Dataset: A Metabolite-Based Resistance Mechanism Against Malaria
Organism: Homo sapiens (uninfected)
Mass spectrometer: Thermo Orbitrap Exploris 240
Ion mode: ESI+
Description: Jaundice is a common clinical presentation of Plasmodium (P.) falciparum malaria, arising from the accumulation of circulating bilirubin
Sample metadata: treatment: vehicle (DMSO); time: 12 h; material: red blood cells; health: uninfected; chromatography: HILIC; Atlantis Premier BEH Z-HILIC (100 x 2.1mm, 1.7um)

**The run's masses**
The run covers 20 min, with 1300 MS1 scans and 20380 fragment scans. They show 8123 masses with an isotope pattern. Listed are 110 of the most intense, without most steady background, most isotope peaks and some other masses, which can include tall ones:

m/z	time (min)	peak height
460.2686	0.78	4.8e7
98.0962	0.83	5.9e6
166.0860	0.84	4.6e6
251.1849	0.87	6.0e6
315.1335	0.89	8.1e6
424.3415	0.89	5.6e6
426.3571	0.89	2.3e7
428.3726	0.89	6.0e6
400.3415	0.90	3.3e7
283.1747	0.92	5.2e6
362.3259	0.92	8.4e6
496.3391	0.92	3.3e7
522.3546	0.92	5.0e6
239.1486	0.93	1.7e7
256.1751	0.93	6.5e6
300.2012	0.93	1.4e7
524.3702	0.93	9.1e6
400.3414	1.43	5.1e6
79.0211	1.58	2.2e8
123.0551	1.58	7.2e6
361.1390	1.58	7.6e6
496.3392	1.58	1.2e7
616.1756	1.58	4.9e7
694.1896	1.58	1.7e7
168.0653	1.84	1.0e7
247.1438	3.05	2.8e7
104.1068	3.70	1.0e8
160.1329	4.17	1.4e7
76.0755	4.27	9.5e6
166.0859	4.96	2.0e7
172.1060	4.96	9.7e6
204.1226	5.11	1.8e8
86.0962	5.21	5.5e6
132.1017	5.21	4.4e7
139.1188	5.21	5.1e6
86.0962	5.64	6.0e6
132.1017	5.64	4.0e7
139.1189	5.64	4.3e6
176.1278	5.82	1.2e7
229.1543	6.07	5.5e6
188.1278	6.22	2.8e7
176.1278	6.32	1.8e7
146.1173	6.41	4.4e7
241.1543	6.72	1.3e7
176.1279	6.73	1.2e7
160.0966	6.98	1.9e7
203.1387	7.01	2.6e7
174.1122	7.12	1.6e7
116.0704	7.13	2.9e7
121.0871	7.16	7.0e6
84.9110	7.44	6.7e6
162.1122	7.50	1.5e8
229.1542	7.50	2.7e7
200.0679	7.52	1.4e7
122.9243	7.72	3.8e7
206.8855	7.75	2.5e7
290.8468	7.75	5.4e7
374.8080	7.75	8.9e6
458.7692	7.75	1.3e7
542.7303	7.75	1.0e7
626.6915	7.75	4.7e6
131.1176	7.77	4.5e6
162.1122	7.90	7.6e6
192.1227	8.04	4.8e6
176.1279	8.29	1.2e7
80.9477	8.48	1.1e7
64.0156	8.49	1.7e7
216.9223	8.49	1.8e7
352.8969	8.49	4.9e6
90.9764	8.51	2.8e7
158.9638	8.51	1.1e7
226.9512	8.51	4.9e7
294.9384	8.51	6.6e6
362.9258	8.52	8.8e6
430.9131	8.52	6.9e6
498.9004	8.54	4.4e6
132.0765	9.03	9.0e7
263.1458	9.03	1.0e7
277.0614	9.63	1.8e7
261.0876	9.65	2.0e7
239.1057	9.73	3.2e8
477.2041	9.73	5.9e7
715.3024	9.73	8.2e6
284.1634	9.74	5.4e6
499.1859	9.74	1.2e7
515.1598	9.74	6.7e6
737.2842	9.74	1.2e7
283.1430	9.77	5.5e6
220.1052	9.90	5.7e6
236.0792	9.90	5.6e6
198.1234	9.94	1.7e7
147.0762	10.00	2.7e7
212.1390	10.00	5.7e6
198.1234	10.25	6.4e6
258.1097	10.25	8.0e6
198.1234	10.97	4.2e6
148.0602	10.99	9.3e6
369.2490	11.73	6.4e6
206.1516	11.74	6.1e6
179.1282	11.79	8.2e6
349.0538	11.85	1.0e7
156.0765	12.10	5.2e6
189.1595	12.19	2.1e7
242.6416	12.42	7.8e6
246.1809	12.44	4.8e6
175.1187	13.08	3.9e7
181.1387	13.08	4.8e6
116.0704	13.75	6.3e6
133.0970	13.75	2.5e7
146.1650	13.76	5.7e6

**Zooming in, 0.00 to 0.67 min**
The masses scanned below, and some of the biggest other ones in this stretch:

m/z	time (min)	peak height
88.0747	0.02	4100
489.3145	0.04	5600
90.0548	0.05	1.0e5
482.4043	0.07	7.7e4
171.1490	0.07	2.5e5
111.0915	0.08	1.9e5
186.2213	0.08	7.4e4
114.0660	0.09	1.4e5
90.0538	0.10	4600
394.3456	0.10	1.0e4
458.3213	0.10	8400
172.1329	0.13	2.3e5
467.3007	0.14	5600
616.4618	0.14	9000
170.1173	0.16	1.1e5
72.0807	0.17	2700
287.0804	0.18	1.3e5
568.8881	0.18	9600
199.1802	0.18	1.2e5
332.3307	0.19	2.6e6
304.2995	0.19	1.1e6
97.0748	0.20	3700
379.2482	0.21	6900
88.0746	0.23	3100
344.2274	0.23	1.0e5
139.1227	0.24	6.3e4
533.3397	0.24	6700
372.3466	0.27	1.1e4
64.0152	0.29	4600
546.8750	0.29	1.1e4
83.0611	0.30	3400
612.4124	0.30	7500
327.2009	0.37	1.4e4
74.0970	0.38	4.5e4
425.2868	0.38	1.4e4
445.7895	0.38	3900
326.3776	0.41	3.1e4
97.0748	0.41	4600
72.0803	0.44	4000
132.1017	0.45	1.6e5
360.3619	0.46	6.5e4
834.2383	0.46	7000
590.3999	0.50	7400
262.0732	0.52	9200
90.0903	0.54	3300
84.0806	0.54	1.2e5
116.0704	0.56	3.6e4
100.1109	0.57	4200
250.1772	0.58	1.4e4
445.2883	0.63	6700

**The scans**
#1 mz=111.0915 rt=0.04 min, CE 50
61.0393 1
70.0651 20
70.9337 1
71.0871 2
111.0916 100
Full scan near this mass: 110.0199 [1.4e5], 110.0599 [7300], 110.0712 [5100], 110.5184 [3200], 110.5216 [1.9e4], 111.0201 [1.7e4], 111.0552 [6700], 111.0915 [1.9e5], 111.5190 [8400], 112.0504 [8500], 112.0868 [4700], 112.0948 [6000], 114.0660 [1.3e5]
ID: Composition C6H11N2+; not identified further.
Annotated peaks: m/z 70.0651 C4H8N+ loss of C2H3N | m/z 111.0916 C6H11N2+ precursor

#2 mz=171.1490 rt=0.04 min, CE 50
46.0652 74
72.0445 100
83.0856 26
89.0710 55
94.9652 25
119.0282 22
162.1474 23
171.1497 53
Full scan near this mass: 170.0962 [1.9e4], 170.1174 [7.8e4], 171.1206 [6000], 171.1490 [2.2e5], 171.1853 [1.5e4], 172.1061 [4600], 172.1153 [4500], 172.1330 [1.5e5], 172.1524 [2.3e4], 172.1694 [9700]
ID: Likely 3-Cyclohexyl-1,1-dimethylurea, CN(C)C(=O)NC1CCCCC1 (C9H18N2O, [M+H]+).
Possible structures for C9H18N2O [M+H]+ (probability): 3-Cyclohexyl-1,1-dimethylurea, CN(C)C(=O)NC1CCCCC1 89% | not listed 11%
Annotated peaks: m/z 46.0652 C2H8N+ loss of C7H11NO | m/z 72.0445 C3H6NO+ loss of C6H13N | m/z 83.0856 C6H11+ from *C1CCCCC1 | m/z 89.0710 C3H9N2O+ loss of C6H10 | m/z 171.1497 C9H19N2O+ precursor

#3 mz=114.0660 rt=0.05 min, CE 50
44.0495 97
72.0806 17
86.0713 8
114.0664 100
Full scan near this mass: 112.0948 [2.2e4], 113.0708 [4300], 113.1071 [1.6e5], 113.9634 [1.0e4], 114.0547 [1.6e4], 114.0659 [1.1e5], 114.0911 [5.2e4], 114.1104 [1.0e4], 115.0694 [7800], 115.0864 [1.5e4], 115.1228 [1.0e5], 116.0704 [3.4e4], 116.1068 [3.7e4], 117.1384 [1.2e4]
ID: Likely Creatinine, CN1CC(=O)NC1=N (C4H7N3O, [M+H]+). Likely class: Carboxylic acids and derivatives.
Possible structures for C4H7N3O [M+H]+ (probability): Creatinine, CN1CC(=O)NC1=N 87% | not listed 13%
Annotated peaks: m/z 44.0495 C2H6N+ loss of C2H2N2O | m/z 86.0713 C3H8N3+ loss of CO | m/z 114.0664 C4H8N3O+ precursor

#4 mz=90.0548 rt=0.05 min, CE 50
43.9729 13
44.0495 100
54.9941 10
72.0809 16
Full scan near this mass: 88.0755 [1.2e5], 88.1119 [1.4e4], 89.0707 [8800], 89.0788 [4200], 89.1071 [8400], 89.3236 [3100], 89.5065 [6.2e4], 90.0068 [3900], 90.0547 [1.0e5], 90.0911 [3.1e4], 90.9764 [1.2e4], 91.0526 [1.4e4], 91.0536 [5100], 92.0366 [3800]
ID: C3H8NO2+; most likely C3H7NO2 as [M+H]+. No structure assigned. This scan alone may not settle the call.
Annotated peaks: m/z 44.0495 C2H6N+ loss of CH2O2

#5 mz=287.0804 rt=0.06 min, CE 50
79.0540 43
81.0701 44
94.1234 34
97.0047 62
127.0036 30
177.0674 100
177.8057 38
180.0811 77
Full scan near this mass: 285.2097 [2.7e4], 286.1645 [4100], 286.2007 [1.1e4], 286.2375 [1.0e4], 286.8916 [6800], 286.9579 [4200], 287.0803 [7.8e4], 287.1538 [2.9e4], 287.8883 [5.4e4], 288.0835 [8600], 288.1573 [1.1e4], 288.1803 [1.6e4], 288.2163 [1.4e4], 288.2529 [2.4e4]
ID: C9H21O6P2+; most likely C9H20O6P2 as [M+H]+. No structure assigned.
Possible structures for C9H20O6P2 [M+H]+ (probability): CCC1(COP(C)(=O)OC)COP(C)(=O)OC1 38% | not listed 62%
Annotated peaks: m/z 79.0540 C6H7+ | m/z 81.0701 C6H9+ | m/z 97.0047 CH6O3P+ loss of C8H15O3P | m/z 177.0674 C7H14O3P+ loss of C2H7O3P

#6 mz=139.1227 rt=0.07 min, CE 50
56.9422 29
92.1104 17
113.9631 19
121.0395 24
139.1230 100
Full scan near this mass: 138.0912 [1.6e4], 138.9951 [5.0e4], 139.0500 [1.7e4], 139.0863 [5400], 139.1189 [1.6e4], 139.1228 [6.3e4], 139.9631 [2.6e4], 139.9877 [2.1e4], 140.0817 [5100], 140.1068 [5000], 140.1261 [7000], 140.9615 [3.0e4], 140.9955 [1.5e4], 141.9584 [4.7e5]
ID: Composition C8H15N2+; not identified further. This scan alone may not settle the call. The spectrum may be mixed.

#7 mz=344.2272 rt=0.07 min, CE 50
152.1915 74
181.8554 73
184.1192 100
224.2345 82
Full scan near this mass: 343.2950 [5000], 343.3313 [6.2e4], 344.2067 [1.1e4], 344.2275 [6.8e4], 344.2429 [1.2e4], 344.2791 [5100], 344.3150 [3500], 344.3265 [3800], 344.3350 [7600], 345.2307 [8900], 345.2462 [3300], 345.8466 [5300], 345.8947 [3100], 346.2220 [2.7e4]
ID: Best ion formula, uncertain: C14H34NO8+. This scan alone may not settle the call. Some main peaks are unassigned, so the spectrum may be mixed.

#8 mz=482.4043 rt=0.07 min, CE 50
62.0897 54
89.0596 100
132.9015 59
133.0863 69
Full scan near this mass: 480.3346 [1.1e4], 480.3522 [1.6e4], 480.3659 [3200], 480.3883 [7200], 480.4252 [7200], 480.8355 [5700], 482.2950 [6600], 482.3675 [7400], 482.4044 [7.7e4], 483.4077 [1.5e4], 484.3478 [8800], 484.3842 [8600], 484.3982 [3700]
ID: C25H56NO7+; most likely C25H52O7 as [M+NH4]+. No structure assigned. This scan alone may not settle the call.
Possible structures for C25H52O7 [M+NH4]+ (probability): CCCCCCCCCCCCCOCCOCCOCCOCCOCCOCCO 23% | CC(C)CCCCCCCCCCOCCOCCOCCOCCOCCOCCO 4% | not listed 73%

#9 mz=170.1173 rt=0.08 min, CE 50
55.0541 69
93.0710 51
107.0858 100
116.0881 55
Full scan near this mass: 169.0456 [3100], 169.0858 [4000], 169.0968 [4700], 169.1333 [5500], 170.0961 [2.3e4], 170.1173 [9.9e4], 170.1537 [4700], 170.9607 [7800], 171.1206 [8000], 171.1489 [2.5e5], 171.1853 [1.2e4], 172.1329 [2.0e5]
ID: Composition C9H16NO2+; not identified further.
Possible structures for C9H12O2 [M+NH4]+ (probability): 3-methylidene-3a,4,5,6,7,7a-hexahydro-1-benzofuran-2-one, C=C1C(=O)OC2CCCCC12 10% | not listed 90%
Annotated peaks: m/z 55.0541 C4H7+ loss of C5H9NO2 | m/z 107.0858 C8H11+ loss of CH5NO2

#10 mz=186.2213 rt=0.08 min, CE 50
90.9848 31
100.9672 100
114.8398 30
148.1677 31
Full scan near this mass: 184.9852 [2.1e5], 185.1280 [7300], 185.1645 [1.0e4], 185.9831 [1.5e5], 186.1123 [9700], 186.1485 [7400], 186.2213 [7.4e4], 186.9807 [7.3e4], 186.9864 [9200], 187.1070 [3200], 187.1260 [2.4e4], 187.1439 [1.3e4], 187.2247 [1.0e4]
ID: Composition C12H28N+; not identified further. Some main peaks are unassigned, so the spectrum may be mixed. The spectrum may be mixed.

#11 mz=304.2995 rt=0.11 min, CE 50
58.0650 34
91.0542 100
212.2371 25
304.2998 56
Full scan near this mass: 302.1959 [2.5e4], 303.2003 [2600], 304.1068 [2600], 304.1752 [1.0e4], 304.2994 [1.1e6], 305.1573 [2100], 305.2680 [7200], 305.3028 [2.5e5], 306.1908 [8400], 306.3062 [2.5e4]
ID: Composition C21H38N+; not identified further. Likely class: Benzene and substituted derivatives.
Annotated peaks: m/z 58.0650 C3H8N+ | m/z 91.0542 C7H7+ | m/z 212.2371 C14H30N+ loss of C7H8 | m/z 304.2998 C21H38N+ precursor

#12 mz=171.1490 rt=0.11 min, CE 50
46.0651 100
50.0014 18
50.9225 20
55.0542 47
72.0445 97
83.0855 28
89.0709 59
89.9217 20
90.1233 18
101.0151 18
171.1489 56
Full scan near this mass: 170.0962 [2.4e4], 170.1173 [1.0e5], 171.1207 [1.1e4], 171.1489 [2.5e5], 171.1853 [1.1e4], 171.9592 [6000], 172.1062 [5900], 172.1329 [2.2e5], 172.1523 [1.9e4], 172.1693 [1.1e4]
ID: 3-Cyclohexyl-1,1-dimethylurea, CN(C)C(=O)NC1CCCCC1; C9H18N2O, [M+H]+. No standard was run. Likely class: Organic carbonic acids and derivatives.
Possible structures for C9H18N2O [M+H]+ (probability): 3-Cyclohexyl-1,1-dimethylurea, CN(C)C(=O)NC1CCCCC1 90% | not listed 10%
Annotated peaks: m/z 46.0651 C2H8N+ loss of C7H11NO | m/z 55.0542 C4H7+ loss of C5H12N2O | m/z 72.0445 C3H6NO+ loss of C6H13N | m/z 83.0855 C6H11+ from *C1CCCCC1 | m/z 89.0709 C3H9N2O+ loss of C6H10 | m/z 171.1489 C9H19N2O+ precursor

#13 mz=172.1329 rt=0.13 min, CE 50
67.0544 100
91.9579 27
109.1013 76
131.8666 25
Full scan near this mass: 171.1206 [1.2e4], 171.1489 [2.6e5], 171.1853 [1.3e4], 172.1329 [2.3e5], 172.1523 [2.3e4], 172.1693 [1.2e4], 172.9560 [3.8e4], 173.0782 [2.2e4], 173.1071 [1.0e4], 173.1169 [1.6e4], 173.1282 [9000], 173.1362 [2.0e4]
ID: Composition C9H18NO2+; not identified further.
Annotated peaks: m/z 67.0544 C5H7+ loss of C4H11NO2 | m/z 109.1013 C8H13+ loss of CH5NO2

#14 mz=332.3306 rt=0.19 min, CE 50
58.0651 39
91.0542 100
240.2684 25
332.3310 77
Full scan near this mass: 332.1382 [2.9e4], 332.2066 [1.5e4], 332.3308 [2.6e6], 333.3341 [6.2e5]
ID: [M]+ of C23H42N: Benzyl-dimethyl-tetradecylammonium, CCCCCCCCCCCCCC[N+](C)(C)Cc1ccccc1, or an isomer much like it. Likely class: Benzene and substituted derivatives.
Annotated peaks: m/z 58.0651 C3H8N+ | m/z 91.0542 C7H7+ | m/z 240.2684 C16H34N+ loss of C7H8 | m/z 332.3310 C23H42N+ precursor

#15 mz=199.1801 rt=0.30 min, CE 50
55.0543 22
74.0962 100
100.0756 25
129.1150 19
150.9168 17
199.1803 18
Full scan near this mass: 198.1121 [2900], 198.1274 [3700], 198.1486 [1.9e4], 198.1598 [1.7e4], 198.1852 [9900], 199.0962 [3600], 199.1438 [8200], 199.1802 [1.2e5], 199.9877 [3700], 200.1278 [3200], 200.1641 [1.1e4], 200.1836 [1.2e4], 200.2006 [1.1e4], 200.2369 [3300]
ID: C11H23N2O+; most likely C11H22N2O as [M+H]+. No structure assigned. Likely class: Organic carbonic acids and derivatives.
Possible structures for C11H22N2O [M+H]+ (probability): 3-cyclohexyl-1,1-diethylurea, CCN(CC)C(=O)NC1CCCCC1 47% | not listed 53%
Annotated peaks: m/z 55.0543 C4H7+ loss of C7H16N2O | m/z 74.0962 C4H12N+ loss of C7H11NO | m/z 100.0756 C5H10NO+ loss of C6H13N | m/z 199.1803 C11H23N2O+ precursor

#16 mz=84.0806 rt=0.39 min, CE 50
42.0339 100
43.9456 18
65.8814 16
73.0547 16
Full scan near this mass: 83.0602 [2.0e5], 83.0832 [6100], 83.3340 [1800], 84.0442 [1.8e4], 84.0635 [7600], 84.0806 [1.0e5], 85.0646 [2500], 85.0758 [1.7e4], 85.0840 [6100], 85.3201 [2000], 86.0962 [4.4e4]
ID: Composition C5H10N+; not identified further. May be an in-source fragment.
Annotated peaks: m/z 42.0339 C2H4N+ loss of C3H6

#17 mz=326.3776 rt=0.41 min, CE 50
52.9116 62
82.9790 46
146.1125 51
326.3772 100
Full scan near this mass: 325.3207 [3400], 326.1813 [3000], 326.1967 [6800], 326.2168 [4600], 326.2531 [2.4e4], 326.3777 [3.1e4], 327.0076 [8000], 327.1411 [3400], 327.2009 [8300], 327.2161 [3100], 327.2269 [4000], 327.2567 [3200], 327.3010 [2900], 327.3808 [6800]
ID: Best ion formula, uncertain: C22H48N+. Some main peaks are unassigned, so the spectrum may be mixed. The spectrum may be mixed.

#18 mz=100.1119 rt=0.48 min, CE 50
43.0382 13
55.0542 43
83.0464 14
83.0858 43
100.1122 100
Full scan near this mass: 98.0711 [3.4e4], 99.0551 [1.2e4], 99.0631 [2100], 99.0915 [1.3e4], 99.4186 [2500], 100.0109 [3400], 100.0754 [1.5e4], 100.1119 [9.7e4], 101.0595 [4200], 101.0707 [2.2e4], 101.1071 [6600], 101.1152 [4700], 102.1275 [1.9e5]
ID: Composition C6H14N+; not identified further. Likely class: Organonitrogen compounds.
Annotated peaks: m/z 55.0542 C4H7+ loss of C2H7N | m/z 83.0858 C6H11+ loss of NH3 | m/z 100.1122 C6H14N+ precursor

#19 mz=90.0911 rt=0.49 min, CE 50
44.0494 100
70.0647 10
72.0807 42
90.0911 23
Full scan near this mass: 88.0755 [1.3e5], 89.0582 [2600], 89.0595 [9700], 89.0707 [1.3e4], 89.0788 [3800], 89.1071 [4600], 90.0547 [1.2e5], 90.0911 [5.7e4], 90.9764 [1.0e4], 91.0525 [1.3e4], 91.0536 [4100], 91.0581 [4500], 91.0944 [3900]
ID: C4H12NO+; most likely C4H11NO as [M+H]+. No structure assigned. Likely class: Organonitrogen compounds.
Possible structures for C4H11NO [M+H]+ (probability): Dimethylethanolamine, CN(C)CCO 33% | 2-(ethylamino)ethanol, CCNCCO 27% | not listed 40%
Annotated peaks: m/z 44.0494 C2H6N+ loss of C2H6O | m/z 72.0807 C4H10N+ loss of H2O | m/z 90.0911 C4H12NO+ precursor

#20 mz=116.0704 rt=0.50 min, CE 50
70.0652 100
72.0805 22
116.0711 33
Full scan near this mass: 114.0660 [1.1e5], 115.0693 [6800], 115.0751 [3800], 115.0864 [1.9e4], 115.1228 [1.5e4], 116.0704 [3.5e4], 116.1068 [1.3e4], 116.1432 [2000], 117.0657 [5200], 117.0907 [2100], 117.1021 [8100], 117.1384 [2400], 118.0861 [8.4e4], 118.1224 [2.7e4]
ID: Proline, O=C(O)C1CCCN1; C5H9NO2, [M+H]+. No standard was run. Likely class: Carboxylic acids and derivatives.
Possible structures for C5H9NO2 [M+H]+ (probability): Proline, O=C(O)C1CCCN1 96% | not listed 4%
Annotated peaks: m/z 70.0652 C4H8N+ pyrrolinium (proline/pyrrolidine immonium) | m/z 72.0805 C4H10N+ loss of CO2 | m/z 116.0711 C5H10NO2+ precursor

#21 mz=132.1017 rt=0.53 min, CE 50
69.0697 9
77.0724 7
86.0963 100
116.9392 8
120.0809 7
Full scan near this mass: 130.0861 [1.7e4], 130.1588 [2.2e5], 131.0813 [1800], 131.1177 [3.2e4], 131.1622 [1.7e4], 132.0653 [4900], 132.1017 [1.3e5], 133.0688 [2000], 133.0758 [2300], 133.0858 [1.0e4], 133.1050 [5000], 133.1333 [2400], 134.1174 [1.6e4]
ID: C6H14NO2+; most likely C6H13NO2 as [M+H]+. No structure assigned. Likely class: Carboxylic acids and derivatives.
Annotated peaks: m/z 69.0697 C5H9+ loss of CH5NO2 | m/z 86.0963 C5H12N+ loss of CH2O2

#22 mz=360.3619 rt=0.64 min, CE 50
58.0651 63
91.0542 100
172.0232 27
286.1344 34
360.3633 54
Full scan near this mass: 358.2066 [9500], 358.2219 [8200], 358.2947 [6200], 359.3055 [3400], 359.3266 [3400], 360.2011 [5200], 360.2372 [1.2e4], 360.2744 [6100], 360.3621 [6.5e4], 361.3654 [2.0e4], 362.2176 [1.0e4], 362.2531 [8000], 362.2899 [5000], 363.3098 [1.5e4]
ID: Composition C25H46N+; not identified further. Likely class: Benzene and substituted derivatives.
Annotated peaks: m/z 58.0651 C3H8N+ | m/z 91.0542 C7H7+ | m/z 360.3633 C25H46N+ precursor

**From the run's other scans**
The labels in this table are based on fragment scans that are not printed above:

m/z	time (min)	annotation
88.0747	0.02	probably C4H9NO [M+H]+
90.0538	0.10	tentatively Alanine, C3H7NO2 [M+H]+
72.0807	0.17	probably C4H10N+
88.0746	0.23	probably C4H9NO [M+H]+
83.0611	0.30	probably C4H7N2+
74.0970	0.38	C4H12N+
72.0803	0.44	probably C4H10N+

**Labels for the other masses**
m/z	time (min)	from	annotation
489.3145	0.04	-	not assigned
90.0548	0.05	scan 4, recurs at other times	probably C3H7NO2 [M+H]+ (perhaps background, or a peak's tail)
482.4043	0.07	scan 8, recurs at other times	probably C25H52O7 [M+NH4]+ (perhaps background, or a peak's tail)
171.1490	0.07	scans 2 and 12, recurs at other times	likely 3-Cyclohexyl-1,1-dimethylurea, C9H18N2O [M+H]+ (perhaps background, or a peak's tail)
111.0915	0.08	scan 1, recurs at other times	C6H11N2+ (perhaps background, or a peak's tail)
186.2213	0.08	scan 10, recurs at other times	probably C12H28N+ (the spectrum may be mixed) (perhaps background, or a peak's tail)
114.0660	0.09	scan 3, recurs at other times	likely Creatinine, C4H7N3O [M+H]+ (perhaps background, or a peak's tail)
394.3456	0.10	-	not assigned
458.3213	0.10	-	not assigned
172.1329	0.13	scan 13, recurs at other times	C9H18NO2+ (perhaps background, or a peak's tail)
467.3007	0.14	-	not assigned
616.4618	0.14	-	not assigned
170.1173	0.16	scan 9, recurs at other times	C9H16NO2+ (perhaps background, or a peak's tail)
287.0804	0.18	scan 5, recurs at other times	probably C9H20O6P2 [M+H]+ (perhaps background, or a peak's tail)
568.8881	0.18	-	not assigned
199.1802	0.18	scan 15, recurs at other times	probably C11H22N2O [M+H]+ (perhaps background, or a peak's tail)
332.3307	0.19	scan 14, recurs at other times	Benzyl-dimethyl-tetradecylammonium or an isomer, C23H42N [M]+, usually a lab contaminant (perhaps background, or a peak's tail)
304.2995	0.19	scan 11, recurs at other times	C21H38N+ (perhaps background, or a peak's tail)
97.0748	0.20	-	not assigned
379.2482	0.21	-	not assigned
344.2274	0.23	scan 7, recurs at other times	tentatively C14H34NO8+ (the spectrum may be mixed) (perhaps background, or a peak's tail)
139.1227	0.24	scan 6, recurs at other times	probably C8H15N2+ (the spectrum may be mixed) (perhaps background, or a peak's tail)
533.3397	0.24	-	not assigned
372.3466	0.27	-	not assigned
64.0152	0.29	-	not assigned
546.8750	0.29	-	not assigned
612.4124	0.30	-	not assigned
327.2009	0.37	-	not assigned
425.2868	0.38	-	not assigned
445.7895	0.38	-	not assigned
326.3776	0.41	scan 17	tentatively C22H48N+ (the spectrum may be mixed)
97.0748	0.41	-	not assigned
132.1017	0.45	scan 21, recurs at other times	probably C6H13NO2 [M+H]+ (perhaps background, or a peak's tail)
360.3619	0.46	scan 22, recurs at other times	C25H46N+ (perhaps background, or a peak's tail)
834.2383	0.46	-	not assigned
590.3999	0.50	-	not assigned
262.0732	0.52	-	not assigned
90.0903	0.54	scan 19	probably C4H11NO [M+H]+
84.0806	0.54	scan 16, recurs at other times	C5H10N+ (perhaps background, or a peak's tail)
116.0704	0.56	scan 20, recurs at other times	Proline, C5H9NO2 [M+H]+ (perhaps background, or a peak's tail)
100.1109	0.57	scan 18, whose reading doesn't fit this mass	not assigned
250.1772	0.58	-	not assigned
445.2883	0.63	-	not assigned